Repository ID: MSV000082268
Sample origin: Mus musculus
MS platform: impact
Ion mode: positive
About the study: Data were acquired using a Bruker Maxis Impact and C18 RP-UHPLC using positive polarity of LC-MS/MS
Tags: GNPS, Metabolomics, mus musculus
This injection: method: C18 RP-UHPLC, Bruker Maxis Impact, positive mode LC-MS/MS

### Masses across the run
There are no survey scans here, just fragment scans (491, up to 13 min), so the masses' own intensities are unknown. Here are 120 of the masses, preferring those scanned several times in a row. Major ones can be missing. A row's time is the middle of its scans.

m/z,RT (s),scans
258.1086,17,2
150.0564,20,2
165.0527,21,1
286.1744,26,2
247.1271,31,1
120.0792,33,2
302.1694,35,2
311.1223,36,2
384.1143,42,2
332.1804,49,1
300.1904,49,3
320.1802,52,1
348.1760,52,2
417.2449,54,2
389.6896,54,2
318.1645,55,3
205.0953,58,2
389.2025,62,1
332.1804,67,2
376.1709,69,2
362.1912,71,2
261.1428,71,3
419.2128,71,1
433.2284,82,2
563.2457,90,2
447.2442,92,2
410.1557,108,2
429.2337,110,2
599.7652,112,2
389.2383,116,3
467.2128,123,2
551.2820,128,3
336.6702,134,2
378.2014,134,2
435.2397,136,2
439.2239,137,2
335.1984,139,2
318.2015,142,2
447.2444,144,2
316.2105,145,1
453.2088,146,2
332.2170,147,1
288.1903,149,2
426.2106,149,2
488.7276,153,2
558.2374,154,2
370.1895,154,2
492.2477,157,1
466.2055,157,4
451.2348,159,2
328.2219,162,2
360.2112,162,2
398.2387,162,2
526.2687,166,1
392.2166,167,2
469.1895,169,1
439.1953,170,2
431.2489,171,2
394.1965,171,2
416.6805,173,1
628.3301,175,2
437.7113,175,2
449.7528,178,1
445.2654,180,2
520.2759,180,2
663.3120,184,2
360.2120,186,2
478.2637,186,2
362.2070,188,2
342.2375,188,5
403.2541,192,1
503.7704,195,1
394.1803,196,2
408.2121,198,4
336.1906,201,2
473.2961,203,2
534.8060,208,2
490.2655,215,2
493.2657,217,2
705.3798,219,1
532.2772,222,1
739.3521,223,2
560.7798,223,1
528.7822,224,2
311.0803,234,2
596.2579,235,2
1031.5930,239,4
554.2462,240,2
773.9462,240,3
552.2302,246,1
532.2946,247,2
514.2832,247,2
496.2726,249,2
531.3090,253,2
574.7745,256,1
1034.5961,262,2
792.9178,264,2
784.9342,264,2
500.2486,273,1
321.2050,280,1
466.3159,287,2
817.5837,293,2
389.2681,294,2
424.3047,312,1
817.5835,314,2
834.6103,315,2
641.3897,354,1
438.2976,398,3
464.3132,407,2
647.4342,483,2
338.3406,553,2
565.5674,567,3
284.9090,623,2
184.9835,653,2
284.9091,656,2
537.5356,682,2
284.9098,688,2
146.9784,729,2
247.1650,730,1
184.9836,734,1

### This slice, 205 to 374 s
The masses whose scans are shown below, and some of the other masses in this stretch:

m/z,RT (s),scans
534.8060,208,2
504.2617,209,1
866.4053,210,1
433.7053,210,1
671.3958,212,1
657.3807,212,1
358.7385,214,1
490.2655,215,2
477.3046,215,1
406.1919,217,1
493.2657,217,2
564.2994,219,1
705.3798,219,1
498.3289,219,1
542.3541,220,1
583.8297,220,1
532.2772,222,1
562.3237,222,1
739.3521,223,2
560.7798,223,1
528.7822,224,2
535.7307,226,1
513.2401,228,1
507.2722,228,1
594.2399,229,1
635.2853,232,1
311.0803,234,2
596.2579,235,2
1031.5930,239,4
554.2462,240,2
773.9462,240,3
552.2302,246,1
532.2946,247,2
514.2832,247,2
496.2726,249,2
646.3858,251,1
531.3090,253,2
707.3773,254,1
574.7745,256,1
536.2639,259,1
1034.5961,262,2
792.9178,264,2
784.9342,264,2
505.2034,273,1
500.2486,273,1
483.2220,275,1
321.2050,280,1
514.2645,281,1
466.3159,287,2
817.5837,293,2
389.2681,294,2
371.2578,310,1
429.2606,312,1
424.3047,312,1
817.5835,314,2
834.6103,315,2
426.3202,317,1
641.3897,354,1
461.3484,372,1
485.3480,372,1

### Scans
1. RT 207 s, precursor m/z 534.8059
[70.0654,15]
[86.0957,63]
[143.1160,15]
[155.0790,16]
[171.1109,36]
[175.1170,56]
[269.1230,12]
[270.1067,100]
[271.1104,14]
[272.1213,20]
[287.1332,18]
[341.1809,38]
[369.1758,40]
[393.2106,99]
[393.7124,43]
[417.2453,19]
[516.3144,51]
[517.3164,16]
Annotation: Low-mass fragments fit 86.0957 C5H12N+, 70.0654 C4H8N+. Commonly read as 86.0957 (leucine or isoleucine immonium), 70.0654 (proline immonium), though other structures fit. No confident formula. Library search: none.

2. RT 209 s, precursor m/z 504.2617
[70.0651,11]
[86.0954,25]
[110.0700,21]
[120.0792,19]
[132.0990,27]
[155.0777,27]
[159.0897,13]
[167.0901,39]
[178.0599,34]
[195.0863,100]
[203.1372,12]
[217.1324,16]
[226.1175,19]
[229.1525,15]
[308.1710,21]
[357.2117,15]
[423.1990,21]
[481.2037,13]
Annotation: Low-mass fragments fit 86.0954 C5H12N+, 70.0651 C4H8N+. Commonly read as 86.0954 (leucine or isoleucine immonium), though other structures fit. No confident formula. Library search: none.

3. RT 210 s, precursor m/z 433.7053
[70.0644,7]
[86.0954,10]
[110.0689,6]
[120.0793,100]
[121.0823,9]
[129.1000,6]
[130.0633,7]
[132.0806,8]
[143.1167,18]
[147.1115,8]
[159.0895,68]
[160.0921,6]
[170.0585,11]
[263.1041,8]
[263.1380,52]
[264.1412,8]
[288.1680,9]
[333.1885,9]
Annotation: Low-mass fragments fit 132.0806 C9H10N+, 86.0954 C5H12N+, 70.0644 C4H8N+. No confident formula. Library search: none.

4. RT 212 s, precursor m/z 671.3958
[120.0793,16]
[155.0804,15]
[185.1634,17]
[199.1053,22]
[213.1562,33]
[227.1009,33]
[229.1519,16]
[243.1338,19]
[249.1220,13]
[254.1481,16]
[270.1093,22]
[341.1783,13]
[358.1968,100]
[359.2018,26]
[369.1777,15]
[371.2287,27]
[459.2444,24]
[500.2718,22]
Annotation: Ion C31H55N6O10+, likely [M+H]+ of C31H54N6O10; structure open. Estimated probability 0.88.
Peaks: 371.2287 C22H31N2O3+; 270.1093 C16H16NO3+; 254.1481 C12H20N3O3+; 249.1220 C13H17N2O3+; 229.1519 C11H21N2O3+; 199.1053 C9H15N2O3+; 185.1634 C10H21N2O+; 155.0804 C7H11N2O2+

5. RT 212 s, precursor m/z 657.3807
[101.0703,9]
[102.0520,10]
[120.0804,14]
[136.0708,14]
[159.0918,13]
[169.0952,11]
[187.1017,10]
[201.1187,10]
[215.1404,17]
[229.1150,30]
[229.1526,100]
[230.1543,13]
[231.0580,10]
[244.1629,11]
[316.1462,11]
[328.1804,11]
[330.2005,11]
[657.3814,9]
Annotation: Low-mass fragments fit 101.0703 C4H9N2O+. No confident formula. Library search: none.

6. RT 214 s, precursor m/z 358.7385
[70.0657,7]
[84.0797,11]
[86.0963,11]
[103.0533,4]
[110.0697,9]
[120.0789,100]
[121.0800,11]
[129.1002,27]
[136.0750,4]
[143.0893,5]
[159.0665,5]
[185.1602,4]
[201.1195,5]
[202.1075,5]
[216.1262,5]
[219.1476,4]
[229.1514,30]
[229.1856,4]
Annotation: Low-mass fragments fit 86.0963 C5H12N+, 84.0797 C5H10N+, 70.0657 C4H8N+. No confident formula. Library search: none.

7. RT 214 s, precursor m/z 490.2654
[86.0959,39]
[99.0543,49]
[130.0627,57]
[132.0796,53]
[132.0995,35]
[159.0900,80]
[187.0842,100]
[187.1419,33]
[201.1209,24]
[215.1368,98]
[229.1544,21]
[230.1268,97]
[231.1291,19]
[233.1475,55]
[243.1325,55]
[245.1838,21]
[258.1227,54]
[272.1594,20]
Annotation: Ion C24H36N5O6+, likely [M+H]+ of C24H35N5O6; structure open. A better scan would help confirm this. Estimated probability 0.83.
Peaks: 245.1838 C12H25N2O3+; 243.1325 C11H19N2O4+; 233.1475 C10H21N2O4+; 230.1268 C13H16N3O+; 215.1368 C10H19N2O3+; 201.1209 C9H17N2O3+; 187.1419 C9H19N2O2+; 187.0842 C11H11N2O+; 159.0900 C10H11N2+; 132.0995 C6H14NO2+; 132.0796 C9H10N+; 130.0627 C9H8N+; 99.0543 C4H7N2O+; 86.0959 C5H12N+

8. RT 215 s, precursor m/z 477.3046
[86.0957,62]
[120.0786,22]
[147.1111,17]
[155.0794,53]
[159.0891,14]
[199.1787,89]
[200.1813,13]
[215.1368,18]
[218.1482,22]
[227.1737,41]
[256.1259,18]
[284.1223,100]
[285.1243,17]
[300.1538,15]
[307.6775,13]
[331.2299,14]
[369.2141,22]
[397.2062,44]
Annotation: Low-mass fragments fit 86.0957 C5H12N+. Commonly read as 86.0957 (leucine or isoleucine immonium), though other structures fit. No confident formula. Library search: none.

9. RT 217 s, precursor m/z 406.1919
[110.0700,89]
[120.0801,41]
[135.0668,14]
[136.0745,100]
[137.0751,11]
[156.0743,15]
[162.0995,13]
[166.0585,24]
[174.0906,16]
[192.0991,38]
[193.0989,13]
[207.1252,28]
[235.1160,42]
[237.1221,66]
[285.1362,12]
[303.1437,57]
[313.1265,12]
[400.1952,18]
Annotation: No confident formula. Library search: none.

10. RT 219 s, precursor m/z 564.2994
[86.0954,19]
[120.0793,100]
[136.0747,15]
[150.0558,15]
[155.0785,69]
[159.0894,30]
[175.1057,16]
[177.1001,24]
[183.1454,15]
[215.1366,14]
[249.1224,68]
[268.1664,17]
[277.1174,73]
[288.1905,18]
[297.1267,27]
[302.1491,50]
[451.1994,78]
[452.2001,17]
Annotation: Ion C27H42N5O8+, likely [M+H]+ of C27H41N5O8; structure open. A better scan would help confirm this. Estimated probability 0.89.
Ranked candidates for C27H41N5O8 [M+H]+: CC(C)CC(NC(=O)C(CCC(=O)O)NC(=O)C(N)Cc1ccccc1)C(=O)NCC(=O)NC(C(=O)O)C(C)C (in silico): 0.10; other: 0.90
Peaks: 451.1994 C22H31N2O8+ (loss of C5H11N3); 268.1664 C18H22NO+; 249.1224 C13H17N2O3+; 215.1366 C10H19N2O3+; 177.1001 C10H13N2O+; 175.1057 C7H15N2O3+; 159.0894 C10H11N2+; 136.0747 C8H10NO+; 86.0954 C5H12N+

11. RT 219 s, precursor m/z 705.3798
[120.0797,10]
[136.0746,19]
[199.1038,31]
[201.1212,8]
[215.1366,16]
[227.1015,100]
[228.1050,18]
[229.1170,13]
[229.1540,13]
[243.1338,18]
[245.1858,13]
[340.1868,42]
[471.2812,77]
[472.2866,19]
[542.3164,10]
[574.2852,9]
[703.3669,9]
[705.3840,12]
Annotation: No confident formula. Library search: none.

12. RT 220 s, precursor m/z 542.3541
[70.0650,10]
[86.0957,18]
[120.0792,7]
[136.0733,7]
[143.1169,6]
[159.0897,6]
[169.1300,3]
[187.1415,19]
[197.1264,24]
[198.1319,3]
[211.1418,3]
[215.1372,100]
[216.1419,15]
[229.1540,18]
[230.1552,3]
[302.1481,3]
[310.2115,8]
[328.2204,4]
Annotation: Ion C26H48N5O7+, likely [M+H]+ of C26H47N5O7; structure open. Estimated probability 0.87.
Peaks: 328.2204 C16H30N3O4+; 310.2115 C16H28N3O3+; 229.1540 C11H21N2O3+; 215.1372 C10H19N2O3+; 197.1264 C10H17N2O2+; 187.1415 C9H19N2O2+; 159.0897 C10H11N2+; 143.1169 C7H15N2O+; 136.0733 C8H10NO+; 86.0957 C5H12N+; 70.0650 C4H8N+

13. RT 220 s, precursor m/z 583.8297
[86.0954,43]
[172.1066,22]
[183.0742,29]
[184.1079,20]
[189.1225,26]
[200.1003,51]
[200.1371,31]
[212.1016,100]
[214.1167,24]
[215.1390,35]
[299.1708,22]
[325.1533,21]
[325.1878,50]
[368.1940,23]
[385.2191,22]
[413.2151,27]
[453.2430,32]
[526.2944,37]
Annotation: Low-mass fragments fit 86.0954 C5H12N+. Commonly read as 86.0954 (leucine or isoleucine immonium), though other structures fit. No confident formula. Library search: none.

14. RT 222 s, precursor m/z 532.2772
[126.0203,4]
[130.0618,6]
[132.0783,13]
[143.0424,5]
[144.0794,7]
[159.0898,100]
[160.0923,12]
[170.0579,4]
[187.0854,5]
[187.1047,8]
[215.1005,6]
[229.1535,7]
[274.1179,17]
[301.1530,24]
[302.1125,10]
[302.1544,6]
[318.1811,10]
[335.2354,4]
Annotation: Ion C26H38N5O7+, likely [M+H]+ of C26H37N5O7; structure open. Estimated probability 0.90. Class: Polypeptides.
Ranked candidates for C26H37N5O7 [M+H]+: CCC(C)C(NC(=O)C(Cc1c[nH]c2ccccc12)NC(=O)C(CC(=O)O)NC(=O)C(N)C(C)C)C(=O)O (in silico): 0.08; CC(C)CC(NC(=O)C(Cc1c[nH]c2ccccc12)NC(=O)C(CC(=O)O)NC(=O)C(N)C(C)C)C(=O)O (in silico): 0.04; other: 0.88
Peaks: 318.1811 C22H24NO+; 301.1530 C17H21N2O3+; 229.1535 C11H21N2O3+; 215.1005 C9H15N2O4+; 187.0854 C11H11N2O+; 170.0579 C11H8NO+; 159.0898 C10H11N2+; 144.0794 C10H10N+; 132.0783 C9H10N+

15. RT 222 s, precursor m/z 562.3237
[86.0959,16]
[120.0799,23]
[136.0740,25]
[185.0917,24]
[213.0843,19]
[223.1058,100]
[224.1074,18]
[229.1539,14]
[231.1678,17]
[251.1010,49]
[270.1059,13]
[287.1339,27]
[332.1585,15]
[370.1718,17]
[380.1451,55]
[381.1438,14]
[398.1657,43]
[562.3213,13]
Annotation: Ion C28H44N5O7+, likely [M+H]+ of C28H43N5O7; structure open. A better scan would help confirm this. Estimated probability 0.92.
Ranked candidates for C28H43N5O7 [M+H]+: CCC(C)C(NC(=O)C(CO)NC(=O)C1CCCN1C(=O)C(N)Cc1ccccc1)C(=O)NC(C(=O)O)C(C)C (in silico): 0.06; CC(C)CC(NC(=O)C(CO)NC(=O)C1CCCN1C(=O)C(N)Cc1ccccc1)C(=O)NC(C(=O)O)C(C)C (in silico): 0.05; other: 0.89
Peaks: 562.3213 C28H44N5O7+ (precursor); 398.1657 C16H24N5O7+ (loss of C12H20); 370.1718 C20H24N3O4+ (loss of C8H20N2O3); 332.1585 C17H22N3O4+; 270.1059 C11H16N3O5+; 251.1010 C12H15N2O4+; 231.1678 C11H23N2O3+; 229.1539 C11H21N2O3+; 223.1058 C11H15N2O3+; 213.0843 C9H13N2O4+; 185.0917 C8H13N2O3+; 136.0740 C8H10NO+; 86.0959 C5H12N+

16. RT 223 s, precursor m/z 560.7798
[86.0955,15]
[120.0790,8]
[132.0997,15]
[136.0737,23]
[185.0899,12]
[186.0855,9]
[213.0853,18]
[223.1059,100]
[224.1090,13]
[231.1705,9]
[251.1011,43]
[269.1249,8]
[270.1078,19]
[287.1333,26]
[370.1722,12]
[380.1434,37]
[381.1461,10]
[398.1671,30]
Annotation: Low-mass fragments fit 86.0955 C5H12N+. No confident formula. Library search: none.

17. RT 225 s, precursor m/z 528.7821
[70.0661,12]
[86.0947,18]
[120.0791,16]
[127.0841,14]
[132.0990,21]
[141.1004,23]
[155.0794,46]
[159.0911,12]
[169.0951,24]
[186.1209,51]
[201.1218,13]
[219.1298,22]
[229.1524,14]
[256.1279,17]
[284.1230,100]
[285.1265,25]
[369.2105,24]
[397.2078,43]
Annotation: Low-mass fragments fit 86.0947 C5H12N+. Commonly read as 86.0947 (leucine or isoleucine immonium), though other structures fit. No confident formula. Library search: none.

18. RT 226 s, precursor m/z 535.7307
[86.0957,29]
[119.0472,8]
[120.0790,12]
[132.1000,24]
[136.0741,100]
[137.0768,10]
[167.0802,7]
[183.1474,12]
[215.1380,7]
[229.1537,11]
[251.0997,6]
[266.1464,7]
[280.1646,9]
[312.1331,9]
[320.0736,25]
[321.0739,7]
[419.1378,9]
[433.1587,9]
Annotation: Low-mass fragments fit 86.0957 C5H12N+. Commonly read as 86.0957 (leucine or isoleucine immonium), though other structures fit. No confident formula. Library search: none.

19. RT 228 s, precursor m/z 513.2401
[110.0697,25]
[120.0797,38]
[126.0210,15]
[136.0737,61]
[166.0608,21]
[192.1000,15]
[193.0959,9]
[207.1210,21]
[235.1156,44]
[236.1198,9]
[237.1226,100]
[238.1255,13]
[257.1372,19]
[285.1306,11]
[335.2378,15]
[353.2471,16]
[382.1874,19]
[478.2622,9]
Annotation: Tentative formulas, best first: C22H38N2NaO10+, score 0.10. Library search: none.

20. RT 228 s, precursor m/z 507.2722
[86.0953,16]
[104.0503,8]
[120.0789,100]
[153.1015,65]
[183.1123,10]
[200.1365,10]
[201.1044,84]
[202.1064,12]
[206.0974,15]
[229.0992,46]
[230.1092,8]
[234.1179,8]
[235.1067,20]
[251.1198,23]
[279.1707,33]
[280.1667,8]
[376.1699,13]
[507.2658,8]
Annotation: Low-mass fragments fit 153.1015 C8H13N2O+, 86.0953 C5H12N+. Commonly read as 86.0953 (leucine or isoleucine immonium), though other structures fit. No confident formula. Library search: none.

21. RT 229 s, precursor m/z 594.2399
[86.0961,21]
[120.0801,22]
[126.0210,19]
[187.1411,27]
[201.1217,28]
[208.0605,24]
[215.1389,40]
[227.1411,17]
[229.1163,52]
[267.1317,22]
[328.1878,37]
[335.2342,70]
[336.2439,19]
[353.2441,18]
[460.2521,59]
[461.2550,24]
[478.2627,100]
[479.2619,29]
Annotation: Ion C26H44NO10S2+, likely [M+H]+ of C26H43NO10S2; structure open. A better scan would help confirm this. Estimated probability 0.71.
Ranked candidates for C26H43NO10S2 [M+H]+: CC(CCC(=O)NCCS(=O)(=O)O)C1CCC2C3C(=O)CC4CC(OS(=O)(=O)O)CCC4(C)C3CC(O)C12C (in silico): 0.10; other: 0.90
Peaks: 353.2441 C24H33O2+; 328.1878 C17H30NO3S+; 227.1411 C16H19O+; 208.0605 C7H14NO4S+; 126.0210 C2H8NO3S+; 86.0961 C5H12N+

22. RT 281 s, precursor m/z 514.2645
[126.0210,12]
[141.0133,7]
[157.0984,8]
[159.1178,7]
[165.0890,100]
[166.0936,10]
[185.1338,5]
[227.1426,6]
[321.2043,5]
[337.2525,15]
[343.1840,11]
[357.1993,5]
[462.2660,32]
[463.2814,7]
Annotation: Ion C25H40NO10+, likely [M+NH4]+ of C25H36O10; structure open. This ion alone may not settle the call. Estimated probability 0.72.
Peaks: 357.1993 C22H29O4+; 321.2043 C19H29O4+ (loss of C6H11NO6); 227.1426 C16H19O+; 165.0890 C10H13O2+; 157.0984 C12H13+

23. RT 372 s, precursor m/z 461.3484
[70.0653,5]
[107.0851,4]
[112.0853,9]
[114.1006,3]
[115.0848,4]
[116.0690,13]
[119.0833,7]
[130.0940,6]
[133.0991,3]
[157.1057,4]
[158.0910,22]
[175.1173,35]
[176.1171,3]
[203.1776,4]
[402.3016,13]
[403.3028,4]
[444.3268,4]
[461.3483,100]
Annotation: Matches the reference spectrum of FA 20:4 amide of arginine: C26H44N4O3, ion [M+H]+.
Peaks: 461.3483 C26H45N4O3+ (precursor); 203.1776 C15H23+; 176.1171 C10H14N3+; 175.1173 C6H15N4O2+; 158.0910 C6H12N3O2+; 157.1057 C6H13N4O+; 133.0991 C10H13+; 119.0833 C9H11+; 116.0690 C5H10NO2+; 115.0848 C5H11N2O+; 114.1006 C5H12N3+; 112.0853 C5H10N3+; 107.0851 C8H11+

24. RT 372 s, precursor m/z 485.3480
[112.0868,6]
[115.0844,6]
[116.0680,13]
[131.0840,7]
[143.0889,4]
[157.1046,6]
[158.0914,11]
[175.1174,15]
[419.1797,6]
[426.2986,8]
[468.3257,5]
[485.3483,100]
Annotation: Ion C28H45N4O3+, likely [M+H]+ of C28H44N4O3; structure open. A better scan would help confirm this. Estimated probability 0.77.
Peaks: 485.3483 C28H45N4O3+ (precursor); 426.2986 C27H40NO3+ (loss of CH5N3); 175.1174 C6H15N4O2+; 158.0914 C6H12N3O2+; 131.0840 C10H11+; 115.0844 C5H11N2O+

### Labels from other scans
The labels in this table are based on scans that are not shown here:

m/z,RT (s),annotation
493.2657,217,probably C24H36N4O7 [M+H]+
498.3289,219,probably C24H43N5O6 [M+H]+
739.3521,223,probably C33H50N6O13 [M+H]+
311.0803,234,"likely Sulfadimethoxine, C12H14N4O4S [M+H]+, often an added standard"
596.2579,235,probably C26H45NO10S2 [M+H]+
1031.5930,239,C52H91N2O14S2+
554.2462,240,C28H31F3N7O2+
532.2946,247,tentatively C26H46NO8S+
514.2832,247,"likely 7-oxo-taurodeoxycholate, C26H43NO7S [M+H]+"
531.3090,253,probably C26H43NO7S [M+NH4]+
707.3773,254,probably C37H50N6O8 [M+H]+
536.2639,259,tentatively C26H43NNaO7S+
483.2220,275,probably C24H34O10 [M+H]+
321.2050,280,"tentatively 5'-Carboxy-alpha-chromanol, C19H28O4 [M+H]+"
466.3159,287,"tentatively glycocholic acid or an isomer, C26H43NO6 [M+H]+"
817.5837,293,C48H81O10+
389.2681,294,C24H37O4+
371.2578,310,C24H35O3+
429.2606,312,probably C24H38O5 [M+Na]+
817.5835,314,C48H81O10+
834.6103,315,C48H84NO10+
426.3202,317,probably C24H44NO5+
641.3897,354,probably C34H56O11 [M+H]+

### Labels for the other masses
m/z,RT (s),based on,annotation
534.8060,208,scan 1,unassigned
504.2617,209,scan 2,unassigned
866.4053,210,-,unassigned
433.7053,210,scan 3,unassigned
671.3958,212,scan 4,probably C31H54N6O10 [M+H]+
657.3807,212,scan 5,unassigned
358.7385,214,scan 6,unassigned
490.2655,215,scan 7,probably C24H35N5O6 [M+H]+
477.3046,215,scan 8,unassigned
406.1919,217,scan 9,unassigned
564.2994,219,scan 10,probably C27H41N5O8 [M+H]+
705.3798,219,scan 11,unassigned
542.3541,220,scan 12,probably C26H47N5O7 [M+H]+
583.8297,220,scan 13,unassigned
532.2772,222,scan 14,probably C26H37N5O7 [M+H]+
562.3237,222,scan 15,probably C28H43N5O7 [M+H]+
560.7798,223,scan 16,unassigned
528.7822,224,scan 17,unassigned
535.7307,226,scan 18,unassigned
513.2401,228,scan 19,unassigned
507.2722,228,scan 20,unassigned
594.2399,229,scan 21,probably C26H43NO10S2 [M+H]+
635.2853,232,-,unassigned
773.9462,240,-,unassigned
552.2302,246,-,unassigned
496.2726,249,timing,probably [M+H-H2O]+ of the molecule that gives 514.2832 (likely 7-oxo-taurodeoxycholate)
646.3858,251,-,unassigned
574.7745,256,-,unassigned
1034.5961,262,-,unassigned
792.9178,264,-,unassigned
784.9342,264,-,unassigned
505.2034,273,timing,probably [M+Na]+ of the molecule that gives 483.2220 (C24H34O10)
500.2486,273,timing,probably [M+NH4]+ of the molecule that gives 483.2220 (C24H34O10)
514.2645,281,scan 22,probably C25H36O10 [M+NH4]+
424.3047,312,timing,probably [M+NH4]+ of the molecule that gives 429.2606 (C24H38O5)
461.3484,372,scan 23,"putatively FA 20:4 amide of arginine, C26H44N4O3 [M+H]+"
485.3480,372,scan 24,probably C28H44N4O3 [M+H]+

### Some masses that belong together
- At 247 s, 2 masses probably come from one molecule, likely 7-oxo-taurodeoxycholate (C26H43NO7S): 514.2832 [M+H]+ and 496.2726 [M+H-H2O]+.
- At 275 s, 3 masses probably come from one molecule, C24H34O10: 483.2220 [M+H]+, 505.2034 [M+Na]+ and 500.2486 [M+NH4]+.
- At 312 s, 2 masses probably come from one molecule, C24H38O5: 429.2606 [M+Na]+ and 424.3047 [M+NH4]+.